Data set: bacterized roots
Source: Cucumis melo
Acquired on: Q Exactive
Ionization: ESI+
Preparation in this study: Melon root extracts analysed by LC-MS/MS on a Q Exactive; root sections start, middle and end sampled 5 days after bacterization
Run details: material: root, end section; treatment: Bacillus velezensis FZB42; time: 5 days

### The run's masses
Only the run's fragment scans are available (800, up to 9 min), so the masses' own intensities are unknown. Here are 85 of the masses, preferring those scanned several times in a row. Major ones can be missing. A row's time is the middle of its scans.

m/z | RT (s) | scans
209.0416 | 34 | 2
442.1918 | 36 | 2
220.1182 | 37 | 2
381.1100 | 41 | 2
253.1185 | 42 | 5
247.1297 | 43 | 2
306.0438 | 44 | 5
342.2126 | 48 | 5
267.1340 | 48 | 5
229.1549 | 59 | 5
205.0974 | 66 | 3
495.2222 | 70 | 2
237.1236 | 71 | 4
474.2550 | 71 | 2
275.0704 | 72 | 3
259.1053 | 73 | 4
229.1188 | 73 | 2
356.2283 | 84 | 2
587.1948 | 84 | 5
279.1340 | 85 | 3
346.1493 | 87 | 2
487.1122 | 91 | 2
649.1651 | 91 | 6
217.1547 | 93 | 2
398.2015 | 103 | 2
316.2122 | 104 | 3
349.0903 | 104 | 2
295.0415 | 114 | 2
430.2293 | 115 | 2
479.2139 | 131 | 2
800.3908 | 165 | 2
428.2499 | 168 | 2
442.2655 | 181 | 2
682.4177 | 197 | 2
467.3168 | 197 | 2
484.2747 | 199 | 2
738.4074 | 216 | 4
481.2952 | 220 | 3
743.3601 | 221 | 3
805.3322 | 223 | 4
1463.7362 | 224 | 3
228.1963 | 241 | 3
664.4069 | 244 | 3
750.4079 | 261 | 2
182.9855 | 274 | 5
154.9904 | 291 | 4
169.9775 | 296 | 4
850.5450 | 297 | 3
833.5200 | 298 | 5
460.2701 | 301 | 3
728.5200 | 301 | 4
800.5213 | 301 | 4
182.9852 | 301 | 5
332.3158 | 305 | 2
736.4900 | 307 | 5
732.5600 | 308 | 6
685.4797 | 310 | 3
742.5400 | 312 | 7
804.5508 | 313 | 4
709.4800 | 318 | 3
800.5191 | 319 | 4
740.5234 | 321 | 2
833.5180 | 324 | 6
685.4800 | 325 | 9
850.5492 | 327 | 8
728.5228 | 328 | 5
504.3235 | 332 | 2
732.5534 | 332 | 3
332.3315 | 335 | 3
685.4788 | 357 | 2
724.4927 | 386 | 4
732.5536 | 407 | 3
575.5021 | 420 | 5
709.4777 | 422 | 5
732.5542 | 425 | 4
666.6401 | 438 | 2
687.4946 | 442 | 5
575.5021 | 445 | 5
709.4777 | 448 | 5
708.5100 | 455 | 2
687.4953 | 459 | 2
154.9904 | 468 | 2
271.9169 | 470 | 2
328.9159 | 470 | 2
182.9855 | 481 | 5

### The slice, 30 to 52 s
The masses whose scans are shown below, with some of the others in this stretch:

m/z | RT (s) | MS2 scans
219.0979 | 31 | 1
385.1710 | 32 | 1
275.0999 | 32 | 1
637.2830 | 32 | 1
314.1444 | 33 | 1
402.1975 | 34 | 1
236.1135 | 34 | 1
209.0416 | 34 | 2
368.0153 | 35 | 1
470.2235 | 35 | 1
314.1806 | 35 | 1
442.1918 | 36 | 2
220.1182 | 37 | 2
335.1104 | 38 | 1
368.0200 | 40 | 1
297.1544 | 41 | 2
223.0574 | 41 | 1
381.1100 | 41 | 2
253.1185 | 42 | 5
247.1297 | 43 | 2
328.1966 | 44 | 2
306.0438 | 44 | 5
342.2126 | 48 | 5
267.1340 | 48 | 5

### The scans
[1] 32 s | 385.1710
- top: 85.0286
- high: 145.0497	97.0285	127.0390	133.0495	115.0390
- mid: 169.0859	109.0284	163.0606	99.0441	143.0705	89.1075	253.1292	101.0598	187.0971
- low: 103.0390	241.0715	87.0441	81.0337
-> Fragments: 145.0497 C6H9O4+, 97.0285 C5H5O2+, 85.0286 C4H5O2+. Ion C15H29O11+, likely [M+H]+ of C15H28O11; structure open.

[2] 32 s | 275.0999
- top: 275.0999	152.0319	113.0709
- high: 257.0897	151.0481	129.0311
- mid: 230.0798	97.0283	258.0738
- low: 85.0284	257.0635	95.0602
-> Best ion formula, uncertain: C12H16N2NaO4+.
Possible structures for C12H16N2O4 [M+Na]+ (probability):
  NC(CCC(=O)NCc1ccccc1O)C(=O)O: 0.21
  NC(CCC(=O)NCc1ccc(O)cc1)C(=O)O: 0.10
  not listed: 0.69

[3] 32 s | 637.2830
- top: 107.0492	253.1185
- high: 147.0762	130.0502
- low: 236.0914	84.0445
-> Ranked ion formulas (unconfirmed): C27H45N2O15+, score 0.15. Fragments with one fitting formula: 147.0762 C5H11N2O3+, 130.0502 C5H8NO3+, 107.0492 C7H7O+.

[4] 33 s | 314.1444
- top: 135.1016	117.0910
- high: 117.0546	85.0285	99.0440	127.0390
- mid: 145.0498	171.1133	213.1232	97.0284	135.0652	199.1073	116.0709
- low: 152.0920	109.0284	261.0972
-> Ion C11H24NO9+, likely [M+NH4]+ of C11H20O9; structure open. A better scan would help confirm this.

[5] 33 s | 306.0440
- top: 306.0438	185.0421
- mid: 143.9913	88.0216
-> Likely CN(C)C(=S)SC1OC(CO)C(O)C(O)C1O (C9H17NO5S2, [M+Na]+).
Possible structures for C9H17NO5S2 [M+Na]+ (probability):
  CN(C)C(=S)SC1OC(CO)C(O)C(O)C1O: 0.75
  not listed: 0.25

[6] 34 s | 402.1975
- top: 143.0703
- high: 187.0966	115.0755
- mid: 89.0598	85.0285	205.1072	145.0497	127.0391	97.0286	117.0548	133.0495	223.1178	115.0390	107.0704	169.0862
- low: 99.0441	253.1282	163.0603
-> Elutes with scan 1, and the two masses fit one molecule, C15H28O11, as [M+H]+ there and [M+NH4]+ here. That would make the ion C15H32NO11+.

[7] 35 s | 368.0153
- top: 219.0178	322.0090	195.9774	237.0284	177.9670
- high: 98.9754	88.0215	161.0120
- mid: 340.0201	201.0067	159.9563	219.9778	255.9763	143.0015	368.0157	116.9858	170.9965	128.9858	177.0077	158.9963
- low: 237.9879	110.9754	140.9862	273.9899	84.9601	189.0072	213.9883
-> Losses from the precursor: CO to 340.0201, CH2O2 to 322.0090.

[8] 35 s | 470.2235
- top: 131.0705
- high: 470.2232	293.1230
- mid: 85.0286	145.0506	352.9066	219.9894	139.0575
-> Ion C19H36NO12+, likely [M+NH4]+ of C19H32O12; structure open.

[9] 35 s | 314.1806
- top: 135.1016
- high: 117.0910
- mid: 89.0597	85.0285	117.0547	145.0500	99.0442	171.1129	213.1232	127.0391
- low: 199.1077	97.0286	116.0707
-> Best ion formula, uncertain: C12H28NO8+.

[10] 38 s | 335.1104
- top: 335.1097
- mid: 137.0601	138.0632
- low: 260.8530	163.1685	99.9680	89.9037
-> Best ion formula, uncertain: C12H24KO8+. This ion alone may not settle the call.

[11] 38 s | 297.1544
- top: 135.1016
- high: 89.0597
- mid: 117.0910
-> Best ion formula, uncertain: C12H25O8+.

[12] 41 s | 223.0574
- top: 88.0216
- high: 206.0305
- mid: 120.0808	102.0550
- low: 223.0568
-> Tentatively 2-amino-4-(dimethylcarbamothioylsulfanyl)butanoic acid, CN(C)C(=S)SCCC(N)C(=O)O (C7H14N2O2S2, [M+H]+). Class: Carboxylic acids and derivatives.
Possible structures for C7H14N2O2S2 [M+H]+ (probability):
  2-amino-4-(dimethylcarbamothioylsulfanyl)butanoic acid, CN(C)C(=S)SCCC(N)C(=O)O: 0.54
  not listed: 0.46

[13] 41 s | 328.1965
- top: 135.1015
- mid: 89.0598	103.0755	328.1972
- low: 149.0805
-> Ranked ion formulas (unconfirmed): C13H30NO8+, score 0.78. If right, neutral C13H26O8, [M+NH4]+. Fragments with one fitting formula: 135.1015 C6H15O3+, 103.0755 C5H11O2+, 89.0598 C4H9O2+. Commonly read as 89.0598 (polyethylene glycol unit), though other structures fit.

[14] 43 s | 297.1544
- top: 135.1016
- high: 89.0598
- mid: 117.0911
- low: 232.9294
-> Assigned ions: 135.1016 C6H15O3+, 117.0911 C6H13O2+, 89.0598 C4H9O2+. Best ion formula, uncertain: C12H25O8+.

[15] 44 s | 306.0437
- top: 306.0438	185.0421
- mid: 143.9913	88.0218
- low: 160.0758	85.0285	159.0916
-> Likely CN(C)C(=S)SC1OC(CO)C(O)C(O)C1O (C9H17NO5S2, [M+Na]+).
Possible structures for C9H17NO5S2 [M+Na]+ (probability):
  CN(C)C(=S)SC1OC(CO)C(O)C(O)C1O: 0.75
  not listed: 0.25

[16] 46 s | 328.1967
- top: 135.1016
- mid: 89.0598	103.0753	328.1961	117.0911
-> Ranked ion formulas (unconfirmed): C13H30NO8+, score 0.78. If right, neutral C13H26O8, [M+NH4]+. Fragments with one fitting formula: 135.1016 C6H15O3+, 117.0911 C6H13O2+, 103.0753 C5H11O2+, 89.0598 C4H9O2+.

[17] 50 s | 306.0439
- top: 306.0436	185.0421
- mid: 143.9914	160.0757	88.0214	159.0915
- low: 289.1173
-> Likely CN(C)C(=S)SC1OC(CO)C(O)C(O)C1O (C9H17NO5S2, [M+Na]+).
Possible structures for C9H17NO5S2 [M+Na]+ (probability):
  CN(C)C(=S)SC1OC(CO)C(O)C(O)C1O: 0.75
  not listed: 0.25

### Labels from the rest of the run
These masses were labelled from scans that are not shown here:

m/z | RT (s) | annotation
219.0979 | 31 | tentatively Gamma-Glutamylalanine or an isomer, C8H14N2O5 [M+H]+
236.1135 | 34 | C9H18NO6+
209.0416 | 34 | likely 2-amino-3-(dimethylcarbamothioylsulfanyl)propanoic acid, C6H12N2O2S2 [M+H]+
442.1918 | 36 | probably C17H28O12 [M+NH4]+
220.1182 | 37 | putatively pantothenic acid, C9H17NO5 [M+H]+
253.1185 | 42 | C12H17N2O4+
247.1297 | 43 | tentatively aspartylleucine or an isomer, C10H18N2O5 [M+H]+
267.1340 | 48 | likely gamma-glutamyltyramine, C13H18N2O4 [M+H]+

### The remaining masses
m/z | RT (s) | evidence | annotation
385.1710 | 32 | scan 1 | probably C15H28O11 [M+H]+
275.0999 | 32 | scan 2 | tentatively C12H16N2NaO4+
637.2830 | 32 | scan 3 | unknown
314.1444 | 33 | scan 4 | probably C11H20O9 [M+NH4]+
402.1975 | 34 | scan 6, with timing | probably [M+NH4]+ of the molecule that gives 385.1710 (C15H28O11)
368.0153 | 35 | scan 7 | unknown
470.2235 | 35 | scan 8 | probably C19H32O12 [M+NH4]+
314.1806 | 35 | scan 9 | tentatively C12H28NO8+
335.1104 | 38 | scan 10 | tentatively C12H24KO8+
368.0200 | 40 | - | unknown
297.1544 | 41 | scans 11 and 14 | tentatively C12H25O8+
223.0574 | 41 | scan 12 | tentatively 2-amino-4-(dimethylcarbamothioylsulfanyl)butanoic acid, C7H14N2O2S2 [M+H]+
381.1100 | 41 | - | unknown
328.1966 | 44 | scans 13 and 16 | unknown
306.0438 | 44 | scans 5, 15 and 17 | likely CN(C)C(=S)SC1OC(CO)C(O)C(O)C1O, C9H17NO5S2 [M+Na]+
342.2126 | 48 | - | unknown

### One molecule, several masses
- At 32 s, 2 masses probably come from one molecule, C15H28O11: 385.1710 [M+H]+ and 402.1975 [M+NH4]+.